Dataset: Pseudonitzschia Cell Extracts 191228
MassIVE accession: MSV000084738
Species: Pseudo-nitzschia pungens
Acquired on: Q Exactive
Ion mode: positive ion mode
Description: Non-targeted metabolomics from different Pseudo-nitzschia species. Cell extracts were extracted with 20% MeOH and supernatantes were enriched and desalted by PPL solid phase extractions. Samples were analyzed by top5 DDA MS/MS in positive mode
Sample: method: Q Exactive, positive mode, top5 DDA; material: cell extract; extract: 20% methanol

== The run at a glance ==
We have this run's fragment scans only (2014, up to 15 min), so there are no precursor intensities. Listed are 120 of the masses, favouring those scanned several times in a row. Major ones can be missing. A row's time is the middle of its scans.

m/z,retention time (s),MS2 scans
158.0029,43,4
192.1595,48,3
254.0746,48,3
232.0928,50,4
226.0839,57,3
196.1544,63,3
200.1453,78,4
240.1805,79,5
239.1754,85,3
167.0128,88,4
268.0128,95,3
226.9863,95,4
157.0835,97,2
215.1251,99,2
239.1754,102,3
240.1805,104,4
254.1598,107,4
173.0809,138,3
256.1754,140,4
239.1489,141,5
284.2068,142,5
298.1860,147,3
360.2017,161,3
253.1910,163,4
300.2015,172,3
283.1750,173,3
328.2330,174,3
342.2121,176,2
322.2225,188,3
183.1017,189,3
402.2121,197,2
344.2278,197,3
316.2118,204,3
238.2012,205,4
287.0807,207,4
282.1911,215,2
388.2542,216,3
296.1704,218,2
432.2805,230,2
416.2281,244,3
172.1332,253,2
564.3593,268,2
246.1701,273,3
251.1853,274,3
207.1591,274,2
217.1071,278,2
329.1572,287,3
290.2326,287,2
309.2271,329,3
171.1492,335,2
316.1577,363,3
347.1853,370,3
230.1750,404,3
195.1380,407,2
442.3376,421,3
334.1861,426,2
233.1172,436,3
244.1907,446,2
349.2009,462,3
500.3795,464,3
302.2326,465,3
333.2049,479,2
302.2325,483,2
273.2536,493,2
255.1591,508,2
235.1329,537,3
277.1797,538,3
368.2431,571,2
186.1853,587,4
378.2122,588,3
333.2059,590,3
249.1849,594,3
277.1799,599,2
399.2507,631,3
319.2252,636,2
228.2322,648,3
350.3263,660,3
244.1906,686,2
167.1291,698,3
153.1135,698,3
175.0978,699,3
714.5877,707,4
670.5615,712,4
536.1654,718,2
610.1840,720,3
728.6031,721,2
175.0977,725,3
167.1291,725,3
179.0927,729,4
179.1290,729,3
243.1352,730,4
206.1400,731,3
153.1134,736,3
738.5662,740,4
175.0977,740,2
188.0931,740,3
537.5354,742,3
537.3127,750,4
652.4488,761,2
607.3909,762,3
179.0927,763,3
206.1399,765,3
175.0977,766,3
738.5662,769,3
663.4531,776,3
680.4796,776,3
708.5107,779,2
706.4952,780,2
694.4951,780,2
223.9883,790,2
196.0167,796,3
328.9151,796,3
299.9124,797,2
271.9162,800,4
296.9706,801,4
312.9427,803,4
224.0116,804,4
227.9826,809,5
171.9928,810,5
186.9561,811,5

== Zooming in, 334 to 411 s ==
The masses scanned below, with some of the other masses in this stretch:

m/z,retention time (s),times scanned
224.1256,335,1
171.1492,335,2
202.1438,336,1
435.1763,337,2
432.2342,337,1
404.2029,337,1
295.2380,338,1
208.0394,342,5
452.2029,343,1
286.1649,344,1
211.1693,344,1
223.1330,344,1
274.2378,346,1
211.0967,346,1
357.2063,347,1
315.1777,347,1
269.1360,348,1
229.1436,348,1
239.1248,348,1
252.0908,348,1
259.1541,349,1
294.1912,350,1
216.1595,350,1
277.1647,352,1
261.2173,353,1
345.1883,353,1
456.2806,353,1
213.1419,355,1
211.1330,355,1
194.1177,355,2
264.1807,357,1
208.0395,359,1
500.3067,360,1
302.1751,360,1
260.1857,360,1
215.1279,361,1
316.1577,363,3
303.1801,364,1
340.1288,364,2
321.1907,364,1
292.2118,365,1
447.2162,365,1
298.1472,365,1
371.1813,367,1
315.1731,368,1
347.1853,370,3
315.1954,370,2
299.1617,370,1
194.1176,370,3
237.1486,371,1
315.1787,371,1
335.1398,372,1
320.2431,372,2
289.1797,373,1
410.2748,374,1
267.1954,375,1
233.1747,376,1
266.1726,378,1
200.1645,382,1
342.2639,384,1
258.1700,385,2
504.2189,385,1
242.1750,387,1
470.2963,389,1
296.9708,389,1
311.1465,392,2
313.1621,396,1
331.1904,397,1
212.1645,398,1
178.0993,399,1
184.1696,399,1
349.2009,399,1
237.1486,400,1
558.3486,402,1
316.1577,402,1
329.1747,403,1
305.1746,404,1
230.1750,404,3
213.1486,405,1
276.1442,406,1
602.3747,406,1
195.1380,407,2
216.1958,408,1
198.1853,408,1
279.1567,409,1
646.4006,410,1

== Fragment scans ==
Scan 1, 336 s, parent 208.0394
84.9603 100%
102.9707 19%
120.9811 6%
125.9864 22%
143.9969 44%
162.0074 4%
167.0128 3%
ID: Probably not a sample metabolite as such: calcium adduct ion, CaC7H10N3O2+.

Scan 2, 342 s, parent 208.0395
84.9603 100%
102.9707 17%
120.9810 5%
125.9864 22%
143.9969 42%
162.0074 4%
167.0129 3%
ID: Probably not a sample metabolite as such: calcium adduct ion, CaC7H10N3O2+.

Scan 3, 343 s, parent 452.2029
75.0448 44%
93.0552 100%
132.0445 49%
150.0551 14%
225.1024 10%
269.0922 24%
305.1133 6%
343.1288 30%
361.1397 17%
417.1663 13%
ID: Ion C21H30N3O8+, likely [M+NH4]+ of C21H26N2O8; structure open.
Fragment ions:
- m/z 75.0448 C3H7O2+
- m/z 93.0552 C3H9O3+
- m/z 132.0445 C8H6NO+
- m/z 150.0551 C8H8NO2+
- m/z 225.1024 C14H13N2O+
- m/z 305.1133 C15H17N2O5+
- m/z 343.1288 C18H19N2O5+
- m/z 361.1397 C18H21N2O6+ (C3H9NO2 lost)
- m/z 417.1663 C21H25N2O7+ (H2O + NH3 lost)
Structure candidates for C21H26N2O8 [M+NH4]+, most likely first:
- 0.19 O=C(Nc1ccc(Cc2ccc(NC(=O)OCC(O)CO)cc2)cc1)OCC(O)CO (in silico)
- 0.81 none of these

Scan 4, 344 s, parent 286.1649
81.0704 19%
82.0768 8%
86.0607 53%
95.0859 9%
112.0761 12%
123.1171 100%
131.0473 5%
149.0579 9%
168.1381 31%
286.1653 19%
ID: Ion C14H24NO5+, likely [M+H]+ of C14H23NO5; structure open.
Fragment ions:
- m/z 81.0704 C6H9+
- m/z 86.0607 C4H8NO+
- m/z 95.0859 C7H11+
- m/z 112.0761 C6H10NO+
- m/z 123.1171 C9H15+
- m/z 168.1381 C10H18NO+
- m/z 286.1653 C14H24NO5+ precursor
Structure candidates for C14H23NO5 [M+H]+, most likely first:
- 0.21 CC1(C)CC(OC(=O)CCC(=O)O)CC(C)(C)N1C=O (in silico)
- 0.79 none of these

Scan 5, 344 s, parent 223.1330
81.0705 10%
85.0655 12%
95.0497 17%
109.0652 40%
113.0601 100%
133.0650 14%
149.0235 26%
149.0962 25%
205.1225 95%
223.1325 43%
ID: Composition C13H19O3+; not identified further.
Fragment ions:
- m/z 81.0705 C6H9+
- m/z 85.0655 C5H9O+
- m/z 95.0497 C6H7O+
- m/z 109.0652 C7H9O+
- m/z 113.0601 C6H9O2+
- m/z 133.0650 C9H9O+ (C4H10O2 lost)
- m/z 149.0962 C10H13O+ (C3H6O2 lost)
- m/z 205.1225 C13H17O2+ (H2O lost)
- m/z 223.1325 C13H19O3+ precursor

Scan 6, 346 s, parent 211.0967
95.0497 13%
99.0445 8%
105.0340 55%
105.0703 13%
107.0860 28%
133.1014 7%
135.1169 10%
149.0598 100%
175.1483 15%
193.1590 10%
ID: Ion C11H15O4+, likely [M+H]+ of C11H14O4; structure open.
Fragment ions:
- m/z 95.0497 C6H7O+
- m/z 99.0445 C5H7O2+
- m/z 105.0340 C7H5O+
- m/z 105.0703 C8H9+
- m/z 107.0860 C8H11+
- m/z 133.1014 C10H13+ (CH2O4 lost)
- m/z 149.0598 C9H9O2+ (C2H6O2 lost)
Structure candidates for C11H14O4 [M+H]+, most likely first:
- 0.37 2-(2-Hydroxyethoxy)ethyl benzoate, O=C(OCCOCCO)c1ccccc1
- 0.63 none of these

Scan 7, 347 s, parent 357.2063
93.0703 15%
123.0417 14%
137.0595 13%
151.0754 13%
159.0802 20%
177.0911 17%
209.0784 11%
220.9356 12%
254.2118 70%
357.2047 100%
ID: Low-mass fragments fit 93.0703 C7H9+. Formula: undetermined. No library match.

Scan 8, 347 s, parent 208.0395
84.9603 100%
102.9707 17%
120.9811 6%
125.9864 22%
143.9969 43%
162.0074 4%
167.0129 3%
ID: Probably not a sample metabolite as such: calcium adduct ion, CaC7H10N3O2+.

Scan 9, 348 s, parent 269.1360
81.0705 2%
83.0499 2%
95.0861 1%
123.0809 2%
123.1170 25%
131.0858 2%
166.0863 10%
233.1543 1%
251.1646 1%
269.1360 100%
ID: Tentative composition C12H22NaO5+. Another ion of the same compound would help confirm this.
Fragment ions:
- m/z 81.0705 C6H9+
- m/z 83.0499 C5H7O+
- m/z 95.0861 C7H11+
- m/z 123.0809 C8H11O+
- m/z 123.1170 C9H15+
- m/z 131.0858 C10H11+
- m/z 269.1360 C12H22NaO5+ precursor

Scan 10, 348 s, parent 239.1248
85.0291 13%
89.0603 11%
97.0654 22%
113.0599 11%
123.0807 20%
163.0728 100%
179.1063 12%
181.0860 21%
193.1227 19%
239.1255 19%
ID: Tentative composition C11H20NaO4+. The call may need more than this one scan.
Fragment ions:
- m/z 85.0291 C4H5O2+
- m/z 89.0603 C4H9O2+
- m/z 97.0654 C6H9O+
- m/z 113.0599 C6H9O2+
- m/z 123.0807 C8H11O+
- m/z 163.0728 C8H12NaO2+ (C3H8O2 lost)
- m/z 179.1063 C11H15O2+
- m/z 239.1255 C11H20NaO4+ precursor

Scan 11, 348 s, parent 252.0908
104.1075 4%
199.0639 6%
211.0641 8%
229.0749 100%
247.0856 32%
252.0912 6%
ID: Likely metal adduct ion.

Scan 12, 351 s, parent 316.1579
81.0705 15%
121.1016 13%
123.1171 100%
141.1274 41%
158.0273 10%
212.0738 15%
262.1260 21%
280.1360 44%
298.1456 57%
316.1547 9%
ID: Ion C15H26NO4S+, likely [M+H]+ of C15H25NO4S; structure open.
Fragment ions:
- m/z 81.0705 C6H9+
- m/z 121.1016 C9H13+
- m/z 123.1171 C9H15+
- m/z 141.1274 C9H17O+
- m/z 158.0273 C6H8NO2S+
- m/z 212.0738 C10H14NO2S+
- m/z 262.1260 C15H20NOS+ (3 H2O lost)
- m/z 316.1547 C15H26NO4S+ precursor

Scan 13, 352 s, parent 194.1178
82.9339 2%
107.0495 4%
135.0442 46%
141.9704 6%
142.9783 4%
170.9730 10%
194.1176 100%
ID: Composition C11H16NO2+; not identified further. A better scan would help confirm this.
Fragment ions:
- m/z 107.0495 C7H7O+ (C4H9NO lost)
- m/z 135.0442 C8H7O2+ (C3H9N lost)
- m/z 194.1176 C11H16NO2+ precursor

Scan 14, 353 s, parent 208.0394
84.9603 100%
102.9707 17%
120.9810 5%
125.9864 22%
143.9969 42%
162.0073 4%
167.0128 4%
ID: Probably not a sample metabolite as such: calcium adduct ion, CaC7H10N3O2+.

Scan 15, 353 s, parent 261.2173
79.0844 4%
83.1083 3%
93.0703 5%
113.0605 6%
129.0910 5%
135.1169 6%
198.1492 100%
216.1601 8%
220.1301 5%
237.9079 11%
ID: Tentative composition C13H29N2O3+.
Fragment ions:
- m/z 93.0703 C7H9+
- m/z 113.0605 C6H9O2+
- m/z 129.0910 C7H13O2+
- m/z 135.1169 C10H15+
- m/z 198.1492 C11H20NO2+
- m/z 216.1601 C11H22NO3+ (C2H7N lost)

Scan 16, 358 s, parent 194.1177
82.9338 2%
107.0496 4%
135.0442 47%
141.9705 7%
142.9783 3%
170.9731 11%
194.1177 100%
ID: Tentative composition C11H16NO2+. The call may need more than this one scan.
Fragment ions:
- m/z 107.0496 C7H7O+ (C4H9NO lost)
- m/z 135.0442 C8H7O2+ (C3H9N lost)
- m/z 194.1177 C11H16NO2+ precursor

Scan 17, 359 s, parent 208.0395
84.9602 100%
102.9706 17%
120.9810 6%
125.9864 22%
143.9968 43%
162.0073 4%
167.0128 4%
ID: Probably not a sample metabolite as such: calcium adduct ion, CaC7H10N3O2+.

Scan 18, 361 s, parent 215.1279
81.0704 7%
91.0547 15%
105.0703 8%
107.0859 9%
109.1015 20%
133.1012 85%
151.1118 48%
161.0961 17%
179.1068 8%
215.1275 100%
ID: Formula C11H18O4, ion [M+H]+. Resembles 2-Undecenedioic acid (O=C(O)C=CCCCCCCCC(=O)O) but not peak for peak; possibly an isomer. In shorthand, FA 11:2;O2.
Fragment ions:
- m/z 81.0704 C6H9+
- m/z 91.0547 C7H7+
- m/z 105.0703 C8H9+
- m/z 107.0859 C8H11+
- m/z 109.1015 C8H13+
- m/z 133.1012 C10H13+
- m/z 151.1118 C10H15O+ (CH2O2 + H2O lost)
- m/z 215.1275 C11H19O4+ precursor

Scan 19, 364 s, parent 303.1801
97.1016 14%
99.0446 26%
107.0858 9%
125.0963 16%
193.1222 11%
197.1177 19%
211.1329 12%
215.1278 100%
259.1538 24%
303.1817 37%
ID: Composition C15H27O6+; not identified further.
Fragment ions:
- m/z 97.1016 C7H13+
- m/z 99.0446 C5H7O2+
- m/z 107.0858 C8H11+
- m/z 125.0963 C8H13O+
- m/z 193.1222 C12H17O2+
- m/z 197.1177 C11H17O3+
- m/z 211.1329 C12H19O3+ (C3H8O3 lost)
- m/z 215.1278 C11H19O4+ (C4H8O2 lost)
- m/z 259.1538 C13H23O5+ (C2H4O lost)
- m/z 303.1817 C15H27O6+ precursor

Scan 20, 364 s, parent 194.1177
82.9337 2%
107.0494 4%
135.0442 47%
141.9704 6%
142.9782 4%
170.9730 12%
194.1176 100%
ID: Tentative composition C11H16NO2+. Another ion of the same compound would help confirm this.
Fragment ions:
- m/z 107.0494 C7H7O+ (C4H9NO lost)
- m/z 135.0442 C8H7O2+ (C3H9N lost)
- m/z 194.1176 C11H16NO2+ precursor

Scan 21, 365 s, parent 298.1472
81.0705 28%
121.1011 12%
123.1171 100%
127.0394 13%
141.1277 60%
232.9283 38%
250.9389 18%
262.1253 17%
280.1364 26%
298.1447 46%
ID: This mass peaks at the same time as that of scan 12, and the two masses fit one molecule, C15H25NO4S, as [M+H]+ there and [M+H-H2O]+ here. So this ion is probably C15H24NO3S+.
Fragment ions:
- m/z 81.0705 C6H9+
- m/z 121.1011 C9H13+
- m/z 123.1171 C9H15+
- m/z 127.0394 C6H7O3+
- m/z 141.1277 C9H17O+
- m/z 280.1364 C15H22NO2S+ (H2O lost)
- m/z 298.1447 C15H24NO3S+ precursor

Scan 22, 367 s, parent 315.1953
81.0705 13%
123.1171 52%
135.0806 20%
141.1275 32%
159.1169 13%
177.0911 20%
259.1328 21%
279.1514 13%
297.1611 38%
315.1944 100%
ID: Ion C20H27O3+, likely [M+H]+ of C20H26O3; structure open.
Fragment ions:
- m/z 81.0705 C6H9+
- m/z 123.1171 C9H15+
- m/z 135.0806 C9H11O+
- m/z 141.1275 C9H17O+
- m/z 159.1169 C12H15+
- m/z 177.0911 C11H13O2+
- m/z 259.1328 C16H19O3+ (C4H8 lost)
- m/z 315.1944 C20H27O3+ precursor
Structure candidates for C20H26O3 [M+H]+, most likely first:
- 0.12 4-Oxoretinoic acid, CC(C=CC1=C(C)C(=O)CCC1(C)C)=CC=CC(C)=CC(=O)O
- 0.88 none of these

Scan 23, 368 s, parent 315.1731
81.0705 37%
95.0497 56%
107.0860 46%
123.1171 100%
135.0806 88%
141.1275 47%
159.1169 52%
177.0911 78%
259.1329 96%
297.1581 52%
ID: Low-mass fragments fit 159.1169 C12H15+, 141.1275 C9H17O+, 135.0806 C9H11O+, 123.1171 C9H15+, 107.0860 C8H11+, 95.0497 C6H7O+, 81.0705 C6H9+. Formula: undetermined. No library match.

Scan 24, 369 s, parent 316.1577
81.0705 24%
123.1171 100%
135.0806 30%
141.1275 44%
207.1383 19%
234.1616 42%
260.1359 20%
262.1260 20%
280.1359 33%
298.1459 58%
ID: Ion C15H26NO4S+, likely [M+H]+ of C15H25NO4S; structure open.
Fragment ions:
- m/z 81.0705 C6H9+
- m/z 123.1171 C9H15+
- m/z 135.0806 C9H11O+
- m/z 141.1275 C9H17O+
- m/z 207.1383 C13H19O2+
- m/z 234.1616 C15H22O2+•
- m/z 262.1260 C15H20NOS+ (3 H2O lost)
Structure candidates for C15H25NO4S [M+H]+, most likely first:
- 0.10 CCC(C)C(=O)NS(=O)(=O)CC12CCC(CC1=O)C2(C)C
- 0.04 CC1(C)C2CCC1(CS(=O)(=O)NCC1(CO)CC1)C(=O)C2
- 0.86 none of these

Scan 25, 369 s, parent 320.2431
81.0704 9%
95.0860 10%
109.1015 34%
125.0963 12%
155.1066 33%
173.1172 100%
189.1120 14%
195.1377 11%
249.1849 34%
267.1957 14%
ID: Tentatively the lipid FA 16:1;O3 (C16H30O5, [M+NH4]+).
Fragment ions:
- m/z 81.0704 C6H9+
- m/z 95.0860 C7H11+
- m/z 109.1015 C8H13+
- m/z 125.0963 C8H13O+
- m/z 155.1066 C9H15O2+
- m/z 173.1172 C9H17O3+
- m/z 189.1120 C9H17O4+
- m/z 249.1849 C16H25O2+
- m/z 267.1957 C16H27O3+ (2 H2O + NH3 lost)

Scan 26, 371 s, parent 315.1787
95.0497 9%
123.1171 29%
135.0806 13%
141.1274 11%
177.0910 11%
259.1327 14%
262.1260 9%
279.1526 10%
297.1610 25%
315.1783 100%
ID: Low-mass fragments fit 141.1274 C9H17O+, 135.0806 C9H11O+, 123.1171 C9H15+, 95.0497 C6H7O+. Formula: undetermined. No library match.

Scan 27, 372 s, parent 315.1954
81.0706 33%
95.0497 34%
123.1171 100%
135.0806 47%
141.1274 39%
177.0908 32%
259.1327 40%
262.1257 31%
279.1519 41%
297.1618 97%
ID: Ion C20H27O3+, likely [M+H]+ of C20H26O3; structure open.
Fragment ions:
- m/z 81.0706 C6H9+
- m/z 95.0497 C6H7O+
- m/z 123.1171 C9H15+
- m/z 135.0806 C9H11O+
- m/z 141.1274 C9H17O+
- m/z 177.0908 C11H13O2+
- m/z 259.1327 C16H19O3+ (C4H8 lost)
Structure candidates for C20H26O3 [M+H]+, most likely first:
- 0.12 4-Oxoretinoic acid, CC(C=CC1=C(C)C(=O)CCC1(C)C)=CC=CC(C)=CC(=O)O
- 0.88 none of these

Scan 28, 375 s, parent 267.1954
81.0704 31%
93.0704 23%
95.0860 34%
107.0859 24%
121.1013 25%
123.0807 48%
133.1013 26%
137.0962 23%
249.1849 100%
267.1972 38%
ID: Elutes with scan 25, and together they fit one molecule, C16H30O5, as [M+NH4]+ there and [M+H-2H2O]+ here. So this ion is probably C16H27O3+.
Fragment ions:
- m/z 81.0704 C6H9+
- m/z 93.0704 C7H9+
- m/z 95.0860 C7H11+
- m/z 107.0859 C8H11+
- m/z 121.1013 C9H13+
- m/z 123.0807 C8H11O+
- m/z 133.1013 C10H13+
- m/z 137.0962 C9H13O+
- m/z 249.1849 C16H25O2+ (H2O lost)
- m/z 267.1972 C16H27O3+ precursor

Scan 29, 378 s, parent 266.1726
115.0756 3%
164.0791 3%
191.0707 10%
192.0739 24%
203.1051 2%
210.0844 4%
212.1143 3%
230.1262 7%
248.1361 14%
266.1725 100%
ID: Low-mass fragments fit 115.0756 C6H11O2+. Formula: undetermined. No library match.

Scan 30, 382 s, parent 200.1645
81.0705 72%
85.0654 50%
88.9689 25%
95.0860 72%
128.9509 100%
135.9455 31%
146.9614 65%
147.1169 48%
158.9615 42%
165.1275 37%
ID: Composition C11H22NO2+; not identified further.
Fragment ions:
- m/z 81.0705 C6H9+
- m/z 85.0654 C5H9O+
- m/z 95.0860 C7H11+
- m/z 147.1169 C11H15+ (2 H2O + NH3 lost)
- m/z 165.1275 C11H17O+ (H2O + NH3 lost)

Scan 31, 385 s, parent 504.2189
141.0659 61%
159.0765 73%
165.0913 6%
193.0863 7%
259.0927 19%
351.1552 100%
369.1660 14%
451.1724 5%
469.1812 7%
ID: Low-mass fragments fit 159.0765 C6H11N2O3+, 141.0659 C6H9N2O2+. Tentative formulas, best first: C21H34N3O11+ 0.27. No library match.

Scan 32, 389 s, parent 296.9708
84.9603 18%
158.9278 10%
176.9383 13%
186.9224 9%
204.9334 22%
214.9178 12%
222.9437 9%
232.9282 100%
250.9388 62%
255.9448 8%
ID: Likely inorganic or metal-containing ion.

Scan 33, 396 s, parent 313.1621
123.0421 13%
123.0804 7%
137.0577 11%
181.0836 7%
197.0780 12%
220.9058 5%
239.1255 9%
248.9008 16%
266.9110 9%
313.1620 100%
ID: Tentative composition C14H26NaO6+.
Fragment ions:
- m/z 123.0421 C5H8NaO2+
- m/z 123.0804 C8H11O+
- m/z 137.0577 C6H10NaO2+
- m/z 181.0836 C8H14NaO3+
- m/z 197.0780 C8H14NaO4+
- m/z 239.1255 C11H20NaO4+ (C3H6O2 lost)
- m/z 313.1620 C14H26NaO6+ precursor

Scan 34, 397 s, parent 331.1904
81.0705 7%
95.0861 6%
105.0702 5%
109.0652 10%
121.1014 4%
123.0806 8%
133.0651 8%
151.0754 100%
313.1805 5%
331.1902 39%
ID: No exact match. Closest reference: testolactone, CC12CCC3C(CC=C4CC(=O)C=CC43C)C1CCC(=O)O2 ([M+H]+ 301.1798), shifted by +30.0106 (+CH2O). That gives C20H26O4 ([M+H]+). The formula is firmer than the structure.
Fragment ions:
- m/z 81.0705 C6H9+
- m/z 95.0861 C7H11+
- m/z 105.0702 C8H9+
- m/z 109.0652 C7H9O+
- m/z 121.1014 C9H13+
- m/z 123.0806 C8H11O+
- m/z 133.0651 C9H9O+
- m/z 151.0754 C9H11O2+
- m/z 313.1805 C20H25O3+ (H2O lost)
- m/z 331.1902 C20H27O4+ precursor

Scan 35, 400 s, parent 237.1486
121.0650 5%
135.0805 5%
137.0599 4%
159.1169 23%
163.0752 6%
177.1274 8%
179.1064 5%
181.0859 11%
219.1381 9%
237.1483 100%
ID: Composition C14H21O3+; not identified further.
Fragment ions:
- m/z 121.0650 C8H9O+
- m/z 135.0805 C9H11O+
- m/z 137.0599 C8H9O2+
- m/z 159.1169 C12H15+ (C2H6O3 lost)
- m/z 163.0752 C10H11O2+ (C4H10O lost)
- m/z 177.1274 C12H17O+ (C2H4O2 lost)
- m/z 179.1064 C11H15O2+ (C3H6O lost)
- m/z 181.0859 C10H13O3+ (C4H8 lost)
- m/z 219.1381 C14H19O2+ (H2O lost)
- m/z 237.1483 C14H21O3+ precursor

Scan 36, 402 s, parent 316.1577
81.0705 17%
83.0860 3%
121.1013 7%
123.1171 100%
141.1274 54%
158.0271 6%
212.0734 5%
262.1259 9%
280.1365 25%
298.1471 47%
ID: Ion C15H26NO4S+, likely [M+H]+ of C15H25NO4S; structure open.
Fragment ions:
- m/z 81.0705 C6H9+
- m/z 121.1013 C9H13+
- m/z 123.1171 C9H15+
- m/z 141.1274 C9H17O+
- m/z 158.0271 C6H8NO2S+
- m/z 262.1259 C15H20NOS+ (3 H2O lost)
- m/z 280.1365 C15H22NO2S+ (2 H2O lost)
- m/z 298.1471 C15H24NO3S+ (H2O lost)

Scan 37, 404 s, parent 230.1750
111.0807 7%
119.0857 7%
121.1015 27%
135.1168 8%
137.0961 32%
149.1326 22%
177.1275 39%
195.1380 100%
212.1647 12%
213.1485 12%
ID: Ion C12H24NO3+, likely [M+NH4]+ of C12H20O3; structure open.
Fragment ions:
- m/z 111.0807 C7H11O+
- m/z 119.0857 C9H11+
- m/z 121.1015 C9H13+
- m/z 135.1168 C10H15+
- m/z 137.0961 C9H13O+
- m/z 149.1326 C11H17+
- m/z 177.1275 C12H17O+ (2 H2O + NH3 lost)
- m/z 195.1380 C12H19O2+ (H2O + NH3 lost)
- m/z 212.1647 C12H22NO2+ (H2O lost)
- m/z 213.1485 C12H21O3+ (NH3 lost)

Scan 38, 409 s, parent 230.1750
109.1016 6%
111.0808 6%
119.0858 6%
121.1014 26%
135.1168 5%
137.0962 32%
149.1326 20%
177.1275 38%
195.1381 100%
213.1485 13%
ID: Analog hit: 2-((1S)-1-Hydroxypentyl)-4-methoxy-2,3-dihydropyran-6-one | CCCCC(O)C1CC(OC)=CC(=O)O1 | [M+NH4]+ | delta -1.9793 | +CH2 -O. That gives C12H20O3 ([M+NH4]+). The scaffold is a hypothesis.
Fragment ions:
- m/z 109.1016 C8H13+
- m/z 111.0808 C7H11O+
- m/z 119.0858 C9H11+
- m/z 121.1014 C9H13+
- m/z 135.1168 C10H15+
- m/z 137.0962 C9H13O+
- m/z 149.1326 C11H17+
- m/z 177.1275 C12H17O+ (2 H2O + NH3 lost)
- m/z 195.1381 C12H19O2+ (H2O + NH3 lost)
- m/z 213.1485 C12H21O3+ (NH3 lost)

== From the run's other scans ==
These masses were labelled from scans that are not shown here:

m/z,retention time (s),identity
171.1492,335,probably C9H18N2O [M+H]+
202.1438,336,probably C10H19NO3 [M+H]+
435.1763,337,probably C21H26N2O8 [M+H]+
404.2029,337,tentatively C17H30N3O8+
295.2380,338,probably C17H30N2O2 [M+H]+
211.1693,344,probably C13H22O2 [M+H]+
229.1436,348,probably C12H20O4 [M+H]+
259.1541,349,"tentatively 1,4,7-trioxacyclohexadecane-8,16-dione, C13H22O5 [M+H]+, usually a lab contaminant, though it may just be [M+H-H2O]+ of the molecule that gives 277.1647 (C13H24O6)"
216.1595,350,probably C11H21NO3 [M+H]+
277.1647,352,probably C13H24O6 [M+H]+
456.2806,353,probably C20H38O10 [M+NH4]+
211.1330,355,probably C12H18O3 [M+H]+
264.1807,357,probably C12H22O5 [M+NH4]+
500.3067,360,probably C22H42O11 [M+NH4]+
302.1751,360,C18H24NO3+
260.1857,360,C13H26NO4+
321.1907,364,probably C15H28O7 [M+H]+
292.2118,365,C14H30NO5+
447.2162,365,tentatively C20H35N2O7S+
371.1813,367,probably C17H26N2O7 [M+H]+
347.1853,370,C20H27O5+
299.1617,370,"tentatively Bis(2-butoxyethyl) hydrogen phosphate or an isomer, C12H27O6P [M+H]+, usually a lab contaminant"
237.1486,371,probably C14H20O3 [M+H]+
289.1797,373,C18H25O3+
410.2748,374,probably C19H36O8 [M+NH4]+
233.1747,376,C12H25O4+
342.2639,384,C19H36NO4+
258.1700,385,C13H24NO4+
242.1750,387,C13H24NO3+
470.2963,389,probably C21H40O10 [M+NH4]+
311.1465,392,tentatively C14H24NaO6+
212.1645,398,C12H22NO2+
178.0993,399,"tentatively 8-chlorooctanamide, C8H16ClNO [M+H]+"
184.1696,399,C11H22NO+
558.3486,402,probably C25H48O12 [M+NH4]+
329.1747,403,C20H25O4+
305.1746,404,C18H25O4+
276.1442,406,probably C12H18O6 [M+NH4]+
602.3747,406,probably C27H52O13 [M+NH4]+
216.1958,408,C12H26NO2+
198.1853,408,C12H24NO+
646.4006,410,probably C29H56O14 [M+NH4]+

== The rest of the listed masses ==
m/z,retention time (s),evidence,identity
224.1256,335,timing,probably [M+Na]+ of the molecule that gives 202.1438 (C10H19NO3)
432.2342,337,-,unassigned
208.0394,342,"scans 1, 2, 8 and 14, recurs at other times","probably a calcium adduct ion (perhaps background, or a peak's tail)"
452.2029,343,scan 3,probably C21H26N2O8 [M+NH4]+
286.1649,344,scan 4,probably C14H23NO5 [M+H]+
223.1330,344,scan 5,C13H19O3+
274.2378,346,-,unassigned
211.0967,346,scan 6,probably C11H14O4 [M+H]+
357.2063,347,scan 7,unassigned
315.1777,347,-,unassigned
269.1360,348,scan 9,tentatively C12H22NaO5+
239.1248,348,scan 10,tentatively C11H20NaO4+
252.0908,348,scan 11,probably a metal adduct ion
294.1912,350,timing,probably [M+NH4]+ of the molecule that gives 277.1647 (C13H24O6)
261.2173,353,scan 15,tentatively C13H29N2O3+
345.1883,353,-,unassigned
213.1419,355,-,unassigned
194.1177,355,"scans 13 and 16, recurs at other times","probably C11H16NO2+ (perhaps background, or a peak's tail)"
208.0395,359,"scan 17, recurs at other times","probably a calcium adduct ion (perhaps background, or a peak's tail)"
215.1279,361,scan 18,"tentatively 2-Undecenedioic acid or an isomer, C11H18O4 [M+H]+"
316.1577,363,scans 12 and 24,probably C15H25NO4S [M+H]+
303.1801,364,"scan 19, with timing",probably [M+H-H2O]+ of the molecule that gives 321.1907 (C15H28O7)
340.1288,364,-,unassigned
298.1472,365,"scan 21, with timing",probably [M+H-H2O]+ of the molecule that gives 316.1577 (C15H25NO4S)
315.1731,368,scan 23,unassigned
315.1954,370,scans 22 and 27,probably C20H26O3 [M+H]+
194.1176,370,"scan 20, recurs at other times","tentatively C11H16NO2+ (perhaps background, or a peak's tail)"
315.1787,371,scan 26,unassigned
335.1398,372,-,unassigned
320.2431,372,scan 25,"tentatively FA 16:1;O3, C16H30O5 [M+NH4]+"
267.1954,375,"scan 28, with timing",probably [M+H-2H2O]+ of the molecule that gives 320.2431 (tentatively FA 16:1;O3)
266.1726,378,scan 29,unassigned
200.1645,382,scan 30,C11H22NO2+
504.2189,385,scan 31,unassigned
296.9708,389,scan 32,probably an inorganic or metal-containing ion
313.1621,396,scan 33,tentatively C14H26NaO6+
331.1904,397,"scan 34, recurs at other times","probably C20H26O4 [M+H]+ (perhaps background, or a peak's tail)"
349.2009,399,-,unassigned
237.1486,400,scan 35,C14H21O3+
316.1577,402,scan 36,probably C15H25NO4S [M+H]+
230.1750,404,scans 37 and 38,probably C12H20O3 [M+NH4]+
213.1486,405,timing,probably [M+H]+ of the molecule that gives 230.1750 (C12H20O3)
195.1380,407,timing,probably [M+H-H2O]+ of the molecule that gives 230.1750 (C12H20O3)
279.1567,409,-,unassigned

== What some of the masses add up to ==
- At 336 s, 2 masses probably come from one molecule, C10H19NO3: 202.1438 [M+H]+ and 224.1256 [M+Na]+.
- At 352 s, 2 masses probably come from one molecule, C13H24O6: 277.1647 [M+H]+ and 294.1912 [M+NH4]+.
- At 363 s, 2 masses probably come from one molecule, C15H25NO4S: 316.1577 [M+H]+ and 298.1472 [M+H-H2O]+.
- At 364 s, 2 masses probably come from one molecule, C15H28O7: 321.1907 [M+H]+ and 303.1801 [M+H-H2O]+.
- At 372 s, 2 masses probably come from one molecule, tentatively FA 16:1;O3 (C16H30O5): 320.2431 [M+NH4]+ and 267.1954 [M+H-2H2O]+.
- At 404 s, 3 masses probably come from one molecule, C12H20O3: 230.1750 [M+NH4]+, 213.1486 [M+H]+ and 195.1380 [M+H-H2O]+.